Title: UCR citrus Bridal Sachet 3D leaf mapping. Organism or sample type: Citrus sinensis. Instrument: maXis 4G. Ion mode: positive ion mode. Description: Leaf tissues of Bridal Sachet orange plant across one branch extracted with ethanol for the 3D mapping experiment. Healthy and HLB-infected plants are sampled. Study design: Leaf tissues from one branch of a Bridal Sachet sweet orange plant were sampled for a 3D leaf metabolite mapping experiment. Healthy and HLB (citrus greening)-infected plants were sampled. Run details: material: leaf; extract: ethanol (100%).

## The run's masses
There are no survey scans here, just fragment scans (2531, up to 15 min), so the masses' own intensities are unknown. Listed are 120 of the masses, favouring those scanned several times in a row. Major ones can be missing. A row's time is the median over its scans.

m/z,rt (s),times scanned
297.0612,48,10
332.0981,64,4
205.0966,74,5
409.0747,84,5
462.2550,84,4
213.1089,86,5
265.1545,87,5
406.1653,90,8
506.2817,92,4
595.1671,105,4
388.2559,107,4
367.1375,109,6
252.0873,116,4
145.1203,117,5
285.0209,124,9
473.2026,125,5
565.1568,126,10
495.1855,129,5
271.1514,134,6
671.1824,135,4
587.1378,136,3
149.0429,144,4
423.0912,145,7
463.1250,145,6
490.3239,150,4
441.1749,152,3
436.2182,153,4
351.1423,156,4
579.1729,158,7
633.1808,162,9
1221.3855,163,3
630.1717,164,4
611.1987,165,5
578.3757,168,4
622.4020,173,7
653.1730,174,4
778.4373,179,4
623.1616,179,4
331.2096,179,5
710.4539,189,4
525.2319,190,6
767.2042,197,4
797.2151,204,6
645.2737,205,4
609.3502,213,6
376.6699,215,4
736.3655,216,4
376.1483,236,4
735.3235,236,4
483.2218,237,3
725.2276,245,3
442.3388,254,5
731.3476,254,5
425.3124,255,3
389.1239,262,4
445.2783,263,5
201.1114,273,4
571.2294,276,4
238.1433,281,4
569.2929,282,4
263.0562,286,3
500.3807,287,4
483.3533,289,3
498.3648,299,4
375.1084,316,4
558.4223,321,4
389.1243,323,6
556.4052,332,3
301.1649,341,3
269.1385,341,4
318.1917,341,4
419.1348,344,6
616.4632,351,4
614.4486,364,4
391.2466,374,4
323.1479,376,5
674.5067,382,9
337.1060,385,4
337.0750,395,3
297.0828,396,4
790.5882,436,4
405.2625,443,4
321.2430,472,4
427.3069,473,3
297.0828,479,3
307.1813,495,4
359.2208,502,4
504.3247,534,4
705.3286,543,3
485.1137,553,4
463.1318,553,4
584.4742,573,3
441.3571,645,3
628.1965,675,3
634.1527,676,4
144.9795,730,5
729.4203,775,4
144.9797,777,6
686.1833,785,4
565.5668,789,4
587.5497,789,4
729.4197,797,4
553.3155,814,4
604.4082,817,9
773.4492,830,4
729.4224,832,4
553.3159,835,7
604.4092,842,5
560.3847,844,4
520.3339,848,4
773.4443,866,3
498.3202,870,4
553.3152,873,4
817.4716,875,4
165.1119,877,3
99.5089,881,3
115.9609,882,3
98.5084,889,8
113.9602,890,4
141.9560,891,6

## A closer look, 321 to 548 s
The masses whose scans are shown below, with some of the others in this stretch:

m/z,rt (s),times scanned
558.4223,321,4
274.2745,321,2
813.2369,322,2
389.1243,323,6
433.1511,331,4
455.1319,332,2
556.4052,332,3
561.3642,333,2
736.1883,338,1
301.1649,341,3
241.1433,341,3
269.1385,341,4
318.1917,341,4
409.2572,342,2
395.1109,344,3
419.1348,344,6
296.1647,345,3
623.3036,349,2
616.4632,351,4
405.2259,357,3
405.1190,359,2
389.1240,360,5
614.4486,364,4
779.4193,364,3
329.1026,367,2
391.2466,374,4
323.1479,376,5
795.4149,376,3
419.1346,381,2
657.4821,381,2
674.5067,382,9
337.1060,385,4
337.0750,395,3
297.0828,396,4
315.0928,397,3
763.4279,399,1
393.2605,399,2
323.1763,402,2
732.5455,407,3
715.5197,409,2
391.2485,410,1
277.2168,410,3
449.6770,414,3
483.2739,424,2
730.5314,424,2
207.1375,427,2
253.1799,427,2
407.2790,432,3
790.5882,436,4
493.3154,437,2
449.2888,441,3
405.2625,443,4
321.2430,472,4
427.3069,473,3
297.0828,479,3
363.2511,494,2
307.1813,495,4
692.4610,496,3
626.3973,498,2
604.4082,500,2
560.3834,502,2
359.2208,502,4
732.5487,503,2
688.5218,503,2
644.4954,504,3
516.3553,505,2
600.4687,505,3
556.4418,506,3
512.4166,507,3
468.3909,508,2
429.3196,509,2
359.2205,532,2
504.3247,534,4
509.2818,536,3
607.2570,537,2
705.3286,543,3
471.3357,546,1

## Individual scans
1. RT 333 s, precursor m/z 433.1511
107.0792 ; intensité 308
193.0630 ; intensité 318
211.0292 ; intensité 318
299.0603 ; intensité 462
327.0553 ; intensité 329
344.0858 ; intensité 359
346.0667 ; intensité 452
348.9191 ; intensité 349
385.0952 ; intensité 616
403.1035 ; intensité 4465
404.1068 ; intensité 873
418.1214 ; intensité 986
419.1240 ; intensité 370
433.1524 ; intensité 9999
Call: Likely formula C22H24O9 ([M+H]+, ion C22H25O9+). Class: Flavonoids.
Peak formulas, by exact mass: m/z 193.0630 C14H9O+; m/z 403.1035 C20H19O9+ (C2H6 lost); m/z 433.1524 C22H25O9+ precursor

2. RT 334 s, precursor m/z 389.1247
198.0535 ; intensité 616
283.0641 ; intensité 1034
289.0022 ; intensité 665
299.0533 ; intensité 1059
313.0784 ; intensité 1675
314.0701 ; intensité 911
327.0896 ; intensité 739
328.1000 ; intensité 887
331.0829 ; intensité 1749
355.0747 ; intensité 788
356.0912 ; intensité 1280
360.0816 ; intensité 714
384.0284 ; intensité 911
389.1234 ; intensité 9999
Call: Composition C20H21O8+; not identified further. This scan alone may not settle the call.

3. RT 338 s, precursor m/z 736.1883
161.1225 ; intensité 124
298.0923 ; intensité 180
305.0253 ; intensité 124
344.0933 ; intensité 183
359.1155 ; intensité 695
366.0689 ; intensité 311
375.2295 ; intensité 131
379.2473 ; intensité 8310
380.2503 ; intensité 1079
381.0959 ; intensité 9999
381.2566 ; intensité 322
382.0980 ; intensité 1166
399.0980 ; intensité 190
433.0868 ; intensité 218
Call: Candidate ion formulas, none certain: C36H34NO16+ 0.22.

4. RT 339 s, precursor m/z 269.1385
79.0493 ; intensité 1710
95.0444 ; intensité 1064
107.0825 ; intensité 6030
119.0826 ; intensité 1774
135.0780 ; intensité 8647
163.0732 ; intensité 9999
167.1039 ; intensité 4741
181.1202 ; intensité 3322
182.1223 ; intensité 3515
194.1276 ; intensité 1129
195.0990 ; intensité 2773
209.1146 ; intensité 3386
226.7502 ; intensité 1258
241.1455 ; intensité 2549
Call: Tentative composition C14H21O5+. Much of the strong signal is not assigned to this ion.

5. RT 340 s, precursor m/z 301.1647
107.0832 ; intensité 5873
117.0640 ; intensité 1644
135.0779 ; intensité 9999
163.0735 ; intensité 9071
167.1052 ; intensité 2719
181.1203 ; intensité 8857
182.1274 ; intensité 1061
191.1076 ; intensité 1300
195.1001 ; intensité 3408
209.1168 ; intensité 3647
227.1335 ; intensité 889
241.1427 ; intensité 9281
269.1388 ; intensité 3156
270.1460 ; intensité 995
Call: Likely formula C15H24O6 ([M+H]+, ion C15H25O6+).
Peak formulas, by exact mass: m/z 163.0735 C10H11O2+; m/z 167.1052 C10H15O2+; m/z 181.1203 C11H17O2+; m/z 191.1076 C12H15O2+; m/z 195.1001 C11H15O3+; m/z 209.1168 C12H17O3+ (C3H8O3 lost); m/z 241.1427 C13H21O4+ (C2H4O2 lost); m/z 269.1388 C14H21O5+ (CH4O lost)

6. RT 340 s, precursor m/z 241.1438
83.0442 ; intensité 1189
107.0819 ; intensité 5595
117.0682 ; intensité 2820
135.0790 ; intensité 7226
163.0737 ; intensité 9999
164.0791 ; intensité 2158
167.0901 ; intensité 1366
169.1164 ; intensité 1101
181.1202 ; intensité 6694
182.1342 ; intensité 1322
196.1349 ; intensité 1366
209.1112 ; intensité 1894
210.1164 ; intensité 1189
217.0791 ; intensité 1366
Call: Composition C13H21O4+; not identified further. This scan alone may not settle the call.
Peak formulas, by exact mass: m/z 117.0682 C9H9+; m/z 135.0790 C9H11O+; m/z 163.0737 C10H11O2+; m/z 181.1202 C11H17O2+ (C2H4O2 lost)

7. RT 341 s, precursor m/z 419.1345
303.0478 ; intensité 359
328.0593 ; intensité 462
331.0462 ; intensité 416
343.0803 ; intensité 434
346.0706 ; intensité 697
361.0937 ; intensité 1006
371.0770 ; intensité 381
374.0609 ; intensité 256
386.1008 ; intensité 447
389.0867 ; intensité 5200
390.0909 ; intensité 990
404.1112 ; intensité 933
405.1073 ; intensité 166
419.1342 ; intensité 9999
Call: [M+H]+ of C21H22O9; a weak lead is 7-Hydroxy-3,3',4',5,6,8-hexamethoxyflavone, COc1ccc(-c2oc3c(OC)c(O)c(OC)c(OC)c3c(=O)c2OC)cc1OC or something close to it. Class: Flavonoids.
Peak formulas, by exact mass: m/z 303.0478 C15H11O7+; m/z 331.0462 C16H11O8+ (C5H12O lost); m/z 343.0803 C18H15O7+ (C3H8O2 lost); m/z 361.0937 C18H17O8+ (C3H6O lost); m/z 371.0770 C19H15O8+; m/z 389.0867 C19H17O9+ (C2H6 lost); m/z 419.1342 C21H23O9+ precursor

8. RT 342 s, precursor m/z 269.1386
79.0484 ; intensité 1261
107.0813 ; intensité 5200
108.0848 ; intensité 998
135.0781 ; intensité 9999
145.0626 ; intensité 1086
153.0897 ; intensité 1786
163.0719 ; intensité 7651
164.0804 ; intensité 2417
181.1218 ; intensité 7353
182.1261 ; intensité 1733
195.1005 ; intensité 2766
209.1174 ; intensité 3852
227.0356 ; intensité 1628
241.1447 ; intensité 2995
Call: Tentative composition C14H21O5+. This scan alone may not settle the call. Much of the strong signal is not assigned to this ion.

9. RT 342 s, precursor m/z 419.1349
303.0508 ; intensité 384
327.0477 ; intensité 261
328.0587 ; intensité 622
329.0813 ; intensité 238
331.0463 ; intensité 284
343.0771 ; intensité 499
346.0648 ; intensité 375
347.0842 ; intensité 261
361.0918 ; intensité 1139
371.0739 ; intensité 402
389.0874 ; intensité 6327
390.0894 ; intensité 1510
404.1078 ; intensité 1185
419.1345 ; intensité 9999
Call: [M+H]+ of C21H22O9; a weak lead is 7-Hydroxy-3,3',4',5,6,8-hexamethoxyflavone, COc1ccc(-c2oc3c(OC)c(O)c(OC)c(OC)c3c(=O)c2OC)cc1OC or something close to it. Class: Flavonoids.
Peak formulas, by exact mass: m/z 303.0508 C15H11O7+; m/z 331.0463 C16H11O8+ (C5H12O lost); m/z 343.0771 C18H15O7+ (C3H8O2 lost); m/z 361.0918 C18H17O8+ (C3H6O lost); m/z 371.0739 C19H15O8+; m/z 389.0874 C19H17O9+ (C2H6 lost); m/z 419.1345 C21H23O9+ precursor

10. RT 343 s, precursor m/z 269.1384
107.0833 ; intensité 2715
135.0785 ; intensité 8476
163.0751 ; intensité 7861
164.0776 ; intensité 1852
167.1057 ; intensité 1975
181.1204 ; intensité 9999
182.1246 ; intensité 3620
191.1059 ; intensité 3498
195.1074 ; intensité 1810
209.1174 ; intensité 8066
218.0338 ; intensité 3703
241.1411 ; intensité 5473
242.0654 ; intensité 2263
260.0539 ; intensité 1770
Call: Likely formula C14H20O5 ([M+H]+, ion C14H21O5+). This scan alone may not settle the call.
Peak formulas, by exact mass: m/z 135.0785 C9H11O+; m/z 163.0751 C10H11O2+; m/z 167.1057 C10H15O2+; m/z 181.1204 C11H17O2+ (C3H4O3 lost); m/z 191.1059 C12H15O2+ (C2H6O3 lost); m/z 209.1174 C12H17O3+ (C2H4O2 lost); m/z 241.1411 C13H21O4+ (CO lost)

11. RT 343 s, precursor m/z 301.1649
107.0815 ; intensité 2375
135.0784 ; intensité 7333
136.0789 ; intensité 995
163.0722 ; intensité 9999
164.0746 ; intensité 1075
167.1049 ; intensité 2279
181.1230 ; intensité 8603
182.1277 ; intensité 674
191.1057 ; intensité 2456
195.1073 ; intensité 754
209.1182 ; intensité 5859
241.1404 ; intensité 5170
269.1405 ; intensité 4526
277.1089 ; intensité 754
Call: Likely formula C15H24O6 ([M+H]+, ion C15H25O6+).
Peak formulas, by exact mass: m/z 135.0784 C9H11O+; m/z 167.1049 C10H15O2+; m/z 181.1230 C11H17O2+; m/z 191.1057 C12H15O2+; m/z 209.1182 C12H17O3+ (C3H8O3 lost); m/z 241.1404 C13H21O4+ (C2H4O2 lost)

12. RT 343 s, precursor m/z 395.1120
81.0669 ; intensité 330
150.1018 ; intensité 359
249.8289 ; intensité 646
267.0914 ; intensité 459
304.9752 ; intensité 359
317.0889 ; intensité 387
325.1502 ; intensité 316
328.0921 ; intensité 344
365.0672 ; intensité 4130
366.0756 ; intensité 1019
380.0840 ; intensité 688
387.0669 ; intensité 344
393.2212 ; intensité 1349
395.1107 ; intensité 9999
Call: Composition C20H20NaO7+; not identified further. This scan alone may not settle the call.

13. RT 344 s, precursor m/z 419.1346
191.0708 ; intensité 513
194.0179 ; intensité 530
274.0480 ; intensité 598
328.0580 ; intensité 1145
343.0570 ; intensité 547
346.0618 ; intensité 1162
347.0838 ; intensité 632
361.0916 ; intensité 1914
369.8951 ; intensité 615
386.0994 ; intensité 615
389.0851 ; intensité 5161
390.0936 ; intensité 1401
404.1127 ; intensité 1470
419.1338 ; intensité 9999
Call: Likely formula C21H22O9 ([M+H]+, ion C21H23O9+). Class: Flavonoids.
Peak formulas, by exact mass: m/z 191.0708 C11H11O3+; m/z 361.0916 C18H17O8+ (C3H6O lost); m/z 389.0851 C19H17O9+ (C2H6 lost); m/z 419.1338 C21H23O9+ precursor
Candidates for C21H22O9 [M+H]+, with the chance of each: 8-Hydroxy-3,5,7,3',4',5'-hexamethoxyflavone, COc1cc(-c2oc3c(O)c(OC)cc(OC)c3c(=O)c2OC)cc(OC)c1OC: 0.07; Natsudaidain, COc1ccc(-c2oc3c(OC)c(OC)c(OC)c(OC)c3c(=O)c2O)cc1OC: 0.04; not listed: 0.89

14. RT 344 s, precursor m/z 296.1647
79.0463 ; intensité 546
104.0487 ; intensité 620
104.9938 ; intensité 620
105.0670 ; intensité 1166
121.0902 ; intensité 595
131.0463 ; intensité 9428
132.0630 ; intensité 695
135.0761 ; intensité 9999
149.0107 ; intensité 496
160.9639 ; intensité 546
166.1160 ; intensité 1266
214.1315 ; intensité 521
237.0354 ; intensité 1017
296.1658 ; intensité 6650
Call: Composition C19H22NO2+; not identified further. This scan alone may not settle the call. Much of the strong signal is not assigned to this ion.

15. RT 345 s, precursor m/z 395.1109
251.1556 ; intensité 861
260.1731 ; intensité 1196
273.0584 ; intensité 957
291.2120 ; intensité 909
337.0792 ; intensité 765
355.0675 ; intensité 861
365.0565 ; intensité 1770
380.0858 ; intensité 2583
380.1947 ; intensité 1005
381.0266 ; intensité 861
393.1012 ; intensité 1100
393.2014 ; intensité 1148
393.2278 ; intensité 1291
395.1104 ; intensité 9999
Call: Composition C20H20NaO7+; not identified further. This scan alone may not settle the call.

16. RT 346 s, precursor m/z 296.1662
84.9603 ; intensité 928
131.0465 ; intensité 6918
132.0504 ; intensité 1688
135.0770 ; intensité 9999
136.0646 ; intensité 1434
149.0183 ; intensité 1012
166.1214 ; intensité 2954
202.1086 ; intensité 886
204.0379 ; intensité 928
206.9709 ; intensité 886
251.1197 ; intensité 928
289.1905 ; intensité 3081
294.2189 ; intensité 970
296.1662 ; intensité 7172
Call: Tentative composition C19H22NO2+. Much of the strong signal is not assigned to this ion.

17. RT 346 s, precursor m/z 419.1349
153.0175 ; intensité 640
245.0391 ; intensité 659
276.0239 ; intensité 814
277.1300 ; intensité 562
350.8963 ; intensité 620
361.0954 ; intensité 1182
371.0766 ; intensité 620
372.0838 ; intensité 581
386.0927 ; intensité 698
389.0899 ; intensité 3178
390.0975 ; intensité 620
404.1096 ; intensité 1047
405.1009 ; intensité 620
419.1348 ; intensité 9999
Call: Likely formula C21H22O9 ([M+H]+, ion C21H23O9+).

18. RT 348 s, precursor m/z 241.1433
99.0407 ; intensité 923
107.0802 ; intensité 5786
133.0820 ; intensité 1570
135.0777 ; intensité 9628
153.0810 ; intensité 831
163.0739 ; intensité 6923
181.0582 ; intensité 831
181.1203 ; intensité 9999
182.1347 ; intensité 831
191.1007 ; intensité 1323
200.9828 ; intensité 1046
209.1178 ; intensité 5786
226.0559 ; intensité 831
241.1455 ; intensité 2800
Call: Tentative composition C13H21O4+. This scan alone may not settle the call.
Peak formulas, by exact mass: m/z 163.0739 C10H11O2+; m/z 181.1203 C11H17O2+ (C2H4O2 lost); m/z 209.1178 C12H17O3+ (CH4O lost)

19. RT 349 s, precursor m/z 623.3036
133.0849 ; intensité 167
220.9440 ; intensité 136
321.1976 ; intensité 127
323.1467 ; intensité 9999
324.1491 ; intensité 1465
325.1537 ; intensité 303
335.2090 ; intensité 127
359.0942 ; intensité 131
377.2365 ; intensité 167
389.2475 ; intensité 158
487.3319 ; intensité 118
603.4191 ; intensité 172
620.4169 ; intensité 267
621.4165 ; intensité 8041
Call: Tentative composition C30H48NaO12+.

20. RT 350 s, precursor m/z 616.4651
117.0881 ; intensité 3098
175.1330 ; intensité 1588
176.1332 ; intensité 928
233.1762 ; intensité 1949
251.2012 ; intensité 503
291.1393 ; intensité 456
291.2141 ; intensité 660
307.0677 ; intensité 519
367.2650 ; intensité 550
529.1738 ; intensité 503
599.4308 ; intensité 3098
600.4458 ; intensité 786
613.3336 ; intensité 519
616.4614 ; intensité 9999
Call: Tentative composition C30H66NO11+. This scan alone may not settle the call.

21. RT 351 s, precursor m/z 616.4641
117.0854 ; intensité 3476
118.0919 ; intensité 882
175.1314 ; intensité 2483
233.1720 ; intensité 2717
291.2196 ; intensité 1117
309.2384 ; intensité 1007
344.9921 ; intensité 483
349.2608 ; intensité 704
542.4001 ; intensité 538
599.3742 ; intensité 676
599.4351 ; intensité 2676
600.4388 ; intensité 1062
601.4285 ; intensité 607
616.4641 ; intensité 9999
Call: Tentative composition C30H66NO11+. This scan alone may not settle the call.

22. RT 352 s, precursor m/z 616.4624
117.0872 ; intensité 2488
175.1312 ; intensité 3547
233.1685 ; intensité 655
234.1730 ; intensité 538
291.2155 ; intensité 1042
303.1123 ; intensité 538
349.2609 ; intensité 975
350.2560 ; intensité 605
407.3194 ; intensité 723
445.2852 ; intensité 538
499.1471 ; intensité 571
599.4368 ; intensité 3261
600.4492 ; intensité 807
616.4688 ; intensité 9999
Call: Precursor loses NH3 to 599.4368.

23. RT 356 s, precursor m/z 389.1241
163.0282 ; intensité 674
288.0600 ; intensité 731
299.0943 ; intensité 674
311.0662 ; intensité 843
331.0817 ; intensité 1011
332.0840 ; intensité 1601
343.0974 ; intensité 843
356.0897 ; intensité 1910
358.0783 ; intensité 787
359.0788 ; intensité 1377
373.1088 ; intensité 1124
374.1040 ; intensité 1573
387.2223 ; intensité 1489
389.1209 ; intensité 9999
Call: Composition C20H21O8+; not identified further. This scan alone may not settle the call.

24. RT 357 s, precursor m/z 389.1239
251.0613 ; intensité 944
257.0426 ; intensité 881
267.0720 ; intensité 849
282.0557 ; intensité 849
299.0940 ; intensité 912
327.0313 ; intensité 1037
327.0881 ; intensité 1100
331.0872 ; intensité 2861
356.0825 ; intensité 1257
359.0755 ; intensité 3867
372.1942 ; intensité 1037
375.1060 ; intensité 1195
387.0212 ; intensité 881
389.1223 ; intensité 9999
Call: Tentative composition C20H21O8+. This scan alone may not settle the call.

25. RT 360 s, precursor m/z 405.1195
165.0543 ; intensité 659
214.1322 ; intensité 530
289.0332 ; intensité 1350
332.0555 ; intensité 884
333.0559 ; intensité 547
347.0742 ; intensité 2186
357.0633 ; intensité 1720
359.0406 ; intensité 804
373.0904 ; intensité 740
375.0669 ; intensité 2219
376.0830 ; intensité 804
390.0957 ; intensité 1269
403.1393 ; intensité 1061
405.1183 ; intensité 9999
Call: Likely formula C20H20O9 ([M+H]+, ion C20H21O9+).

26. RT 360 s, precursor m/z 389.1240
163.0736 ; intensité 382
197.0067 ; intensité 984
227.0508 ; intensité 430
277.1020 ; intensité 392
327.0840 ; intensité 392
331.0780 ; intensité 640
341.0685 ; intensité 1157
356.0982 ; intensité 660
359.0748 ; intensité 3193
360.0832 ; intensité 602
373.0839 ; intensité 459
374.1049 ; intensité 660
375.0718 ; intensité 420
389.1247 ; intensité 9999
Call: Likely formula C20H20O8 ([M+H]+, ion C20H21O8+). Class: Flavonoids.
Peak formulas, by exact mass: m/z 163.0736 C10H11O2+; m/z 197.0067 C8H5O6+; m/z 327.0840 C18H15O6+ (C2H6O2 lost); m/z 331.0780 C17H15O7+ (C3H6O lost); m/z 359.0748 C18H15O8+ (C2H6 lost); m/z 389.1247 C20H21O8+ precursor
Candidates for C20H20O8 [M+H]+, with the chance of each: 5-Demethylnobiletin, COc1ccc(-c2cc(=O)c3c(O)c(OC)c(OC)c(OC)c3o2)cc1OC: 0.26; UNII-8YB4C23QVN, COc1ccc(-c2cc(=O)c3c(OC)c(OC)c(O)c(OC)c3o2)cc1OC: 0.10; not listed: 0.64

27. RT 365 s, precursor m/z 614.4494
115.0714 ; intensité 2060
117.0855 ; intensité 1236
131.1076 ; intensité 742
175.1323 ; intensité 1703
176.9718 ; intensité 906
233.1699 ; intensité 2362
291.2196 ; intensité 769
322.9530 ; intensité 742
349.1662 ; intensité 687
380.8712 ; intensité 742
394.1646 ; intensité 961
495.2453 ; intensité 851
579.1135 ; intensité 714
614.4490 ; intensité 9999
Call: By mass alone: 131.1076 C7H15O2+.

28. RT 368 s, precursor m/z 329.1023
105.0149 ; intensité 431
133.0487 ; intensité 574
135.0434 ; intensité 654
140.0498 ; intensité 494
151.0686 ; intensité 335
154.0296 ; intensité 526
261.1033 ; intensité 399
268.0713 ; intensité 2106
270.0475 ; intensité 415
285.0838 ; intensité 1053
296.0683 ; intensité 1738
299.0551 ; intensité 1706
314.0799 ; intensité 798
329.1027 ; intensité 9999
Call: Likely formula C18H16O6 ([M+H]+, ion C18H17O6+).
Peak formulas, by exact mass: m/z 133.0487 C5H9O4+; m/z 135.0434 C8H7O2+; m/z 299.0551 C16H11O6+ (C2H6 lost); m/z 329.1027 C18H17O6+ precursor
Candidates for C18H16O6 [M+H]+, with the chance of each: COc1ccc(-c2cc(=O)c3c(OC)c(O)c(OC)cc3o2)cc1: 0.08; 2-(2-hydroxyphenyl)-5,6,7-trimethoxychromen-4-one, COc1cc2oc(-c3ccccc3O)cc(=O)c2c(OC)c1OC: 0.07; COc1cc(OC)c2c(=O)c(O)c(-c3ccccc3)oc2c1OC: 0.04; 3-(2-hydroxyphenyl)-5,6,7-trimethoxychromen-4-one, COc1cc2occ(-c3ccccc3O)c(=O)c2c(OC)c1OC: 0.03; not listed: 0.78

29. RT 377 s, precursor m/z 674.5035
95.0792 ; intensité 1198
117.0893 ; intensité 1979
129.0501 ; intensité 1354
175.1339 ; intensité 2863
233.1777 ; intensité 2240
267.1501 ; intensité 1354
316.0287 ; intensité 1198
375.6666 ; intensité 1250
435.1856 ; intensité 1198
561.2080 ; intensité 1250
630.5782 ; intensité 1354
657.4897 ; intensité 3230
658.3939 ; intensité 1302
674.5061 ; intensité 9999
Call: Composition C33H72NO12+; not identified further. This ion alone may not settle the call. Much of the strong signal is not assigned to this ion.

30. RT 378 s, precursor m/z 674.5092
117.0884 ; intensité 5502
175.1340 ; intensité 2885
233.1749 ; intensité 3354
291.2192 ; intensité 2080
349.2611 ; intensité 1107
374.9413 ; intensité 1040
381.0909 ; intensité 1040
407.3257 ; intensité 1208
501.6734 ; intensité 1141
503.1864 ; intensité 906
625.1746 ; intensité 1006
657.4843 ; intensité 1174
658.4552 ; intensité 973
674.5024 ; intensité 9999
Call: Tentative composition C33H72NO12+. This ion alone may not settle the call.

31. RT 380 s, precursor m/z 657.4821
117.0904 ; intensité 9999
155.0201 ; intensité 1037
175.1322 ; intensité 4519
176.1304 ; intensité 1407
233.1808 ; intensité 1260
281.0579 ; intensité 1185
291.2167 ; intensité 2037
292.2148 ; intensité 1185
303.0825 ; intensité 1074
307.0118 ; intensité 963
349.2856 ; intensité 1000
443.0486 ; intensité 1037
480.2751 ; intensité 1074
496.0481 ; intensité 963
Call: Likely PPG (11), CC(O)COC(C)COC(C)COC(C)COC(C)COC(C)COC(C)COC(C)COC(C)COC(C)COC(C)CO (C33H68O12, [M+H]+). Class: Organooxygen compounds. This scan alone may not settle the call.
Peak formulas, by exact mass: m/z 117.0904 C6H13O2+; m/z 175.1322 C9H19O3+; m/z 291.2167 C15H31O5+; m/z 349.2856 C26H37+
Candidates for C33H68O12 [M+H]+, with the chance of each: PPG (11), CC(O)COC(C)COC(C)COC(C)COC(C)COC(C)COC(C)COC(C)COC(C)COC(C)COC(C)CO: 0.77; not listed: 0.23

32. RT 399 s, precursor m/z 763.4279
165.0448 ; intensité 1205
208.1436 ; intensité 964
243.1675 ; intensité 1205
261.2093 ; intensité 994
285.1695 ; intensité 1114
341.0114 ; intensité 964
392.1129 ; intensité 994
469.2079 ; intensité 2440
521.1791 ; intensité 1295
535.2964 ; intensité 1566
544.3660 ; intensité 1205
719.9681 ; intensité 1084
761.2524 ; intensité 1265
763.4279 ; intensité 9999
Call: No annotation.

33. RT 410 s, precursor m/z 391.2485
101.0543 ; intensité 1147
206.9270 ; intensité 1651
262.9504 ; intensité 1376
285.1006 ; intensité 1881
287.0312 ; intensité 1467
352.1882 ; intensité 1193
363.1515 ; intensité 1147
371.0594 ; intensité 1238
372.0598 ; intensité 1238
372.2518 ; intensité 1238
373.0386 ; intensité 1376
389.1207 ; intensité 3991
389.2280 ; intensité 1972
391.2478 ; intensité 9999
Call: No confident match or formula.

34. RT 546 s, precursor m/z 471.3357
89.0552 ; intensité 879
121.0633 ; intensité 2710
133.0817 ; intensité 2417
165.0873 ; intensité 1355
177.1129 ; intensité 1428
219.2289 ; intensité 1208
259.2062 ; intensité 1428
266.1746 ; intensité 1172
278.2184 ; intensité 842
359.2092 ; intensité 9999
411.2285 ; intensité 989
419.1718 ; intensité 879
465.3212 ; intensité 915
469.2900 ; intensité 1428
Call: Tentative composition C26H47O7+. This scan alone may not settle the call.

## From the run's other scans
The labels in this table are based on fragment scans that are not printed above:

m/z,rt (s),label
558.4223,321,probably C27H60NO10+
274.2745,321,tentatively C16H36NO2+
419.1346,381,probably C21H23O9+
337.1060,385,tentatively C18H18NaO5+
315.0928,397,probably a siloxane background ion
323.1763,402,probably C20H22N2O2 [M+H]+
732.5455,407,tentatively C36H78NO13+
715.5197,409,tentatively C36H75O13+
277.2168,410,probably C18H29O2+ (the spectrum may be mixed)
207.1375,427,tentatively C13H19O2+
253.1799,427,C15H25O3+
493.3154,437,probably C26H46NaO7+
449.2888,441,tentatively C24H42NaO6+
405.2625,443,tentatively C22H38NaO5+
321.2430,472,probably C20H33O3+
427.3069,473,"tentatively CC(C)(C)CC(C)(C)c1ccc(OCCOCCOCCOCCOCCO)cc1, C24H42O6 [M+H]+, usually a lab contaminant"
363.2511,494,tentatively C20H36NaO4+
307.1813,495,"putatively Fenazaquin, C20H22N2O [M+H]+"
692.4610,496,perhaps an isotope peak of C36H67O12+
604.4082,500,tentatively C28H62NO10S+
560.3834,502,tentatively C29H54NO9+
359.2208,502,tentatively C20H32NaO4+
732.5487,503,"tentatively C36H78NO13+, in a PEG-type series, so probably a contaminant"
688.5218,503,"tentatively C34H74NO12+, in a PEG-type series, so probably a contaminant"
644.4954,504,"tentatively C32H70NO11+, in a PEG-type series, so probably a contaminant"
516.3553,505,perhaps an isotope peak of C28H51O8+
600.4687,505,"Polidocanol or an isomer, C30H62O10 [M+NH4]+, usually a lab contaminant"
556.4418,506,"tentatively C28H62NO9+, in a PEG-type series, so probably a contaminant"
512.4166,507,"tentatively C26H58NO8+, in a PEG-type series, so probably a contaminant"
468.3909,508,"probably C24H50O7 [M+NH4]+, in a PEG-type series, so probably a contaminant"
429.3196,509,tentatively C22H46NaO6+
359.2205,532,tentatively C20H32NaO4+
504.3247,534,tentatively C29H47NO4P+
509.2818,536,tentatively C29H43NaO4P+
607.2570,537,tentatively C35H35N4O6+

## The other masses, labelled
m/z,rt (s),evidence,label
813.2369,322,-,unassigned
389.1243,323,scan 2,probably C20H21O8+
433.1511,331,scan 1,probably C22H24O9 [M+H]+
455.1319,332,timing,probably [M+Na]+ of the molecule that gives 433.1511 (C22H24O9)
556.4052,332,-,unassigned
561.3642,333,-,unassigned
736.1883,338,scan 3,unassigned
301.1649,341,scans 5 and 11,probably C15H24O6 [M+H]+
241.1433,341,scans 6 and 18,probably C13H21O4+
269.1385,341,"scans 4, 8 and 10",probably C14H20O5 [M+H]+
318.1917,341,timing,probably [M+NH4]+ of the molecule that gives 301.1649 (C15H24O6)
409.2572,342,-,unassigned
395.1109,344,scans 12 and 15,probably C20H20NaO7+
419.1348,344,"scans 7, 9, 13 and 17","tentatively 7-Hydroxy-3,3',4',5,6,8-hexamethoxyflavone or an isomer, C21H22O9 [M+H]+"
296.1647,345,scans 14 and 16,probably C19H22NO2+ (the spectrum may be mixed)
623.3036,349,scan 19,tentatively C30H48NaO12+
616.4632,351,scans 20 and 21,tentatively C30H66NO11+
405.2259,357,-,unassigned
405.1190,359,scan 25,probably C20H20O9 [M+H]+
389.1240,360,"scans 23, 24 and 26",probably C20H20O8 [M+H]+
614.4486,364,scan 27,unassigned
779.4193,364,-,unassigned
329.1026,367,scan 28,probably C18H16O6 [M+H]+
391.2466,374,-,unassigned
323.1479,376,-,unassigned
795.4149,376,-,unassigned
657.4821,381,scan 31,"likely PPG (11), C33H68O12 [M+H]+, usually a lab contaminant"
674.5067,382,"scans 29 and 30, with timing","probably [M+NH4]+ of the molecule that gives 657.4821 (likely PPG (11)), usually a lab contaminant"
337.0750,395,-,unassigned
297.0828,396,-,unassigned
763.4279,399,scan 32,unassigned
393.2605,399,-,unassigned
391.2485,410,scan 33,unassigned
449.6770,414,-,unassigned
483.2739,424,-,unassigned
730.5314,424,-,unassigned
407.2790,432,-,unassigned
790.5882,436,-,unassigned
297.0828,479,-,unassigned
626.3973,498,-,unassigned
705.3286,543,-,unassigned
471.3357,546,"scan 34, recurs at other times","tentatively C26H47O7+ (perhaps background, or a peak's tail)"

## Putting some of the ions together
- At 331 s, 2 masses probably come from one molecule, C22H24O9: 433.1511 [M+H]+ and 455.1319 [M+Na]+.
- At 341 s, 2 masses probably come from one molecule, C15H24O6: 301.1649 [M+H]+ and 318.1917 [M+NH4]+.
- At 381 s, 2 masses probably come from one molecule, likely PPG (11) (C33H68O12), usually a lab contaminant: 657.4821 [M+H]+ and 674.5067 [M+NH4]+.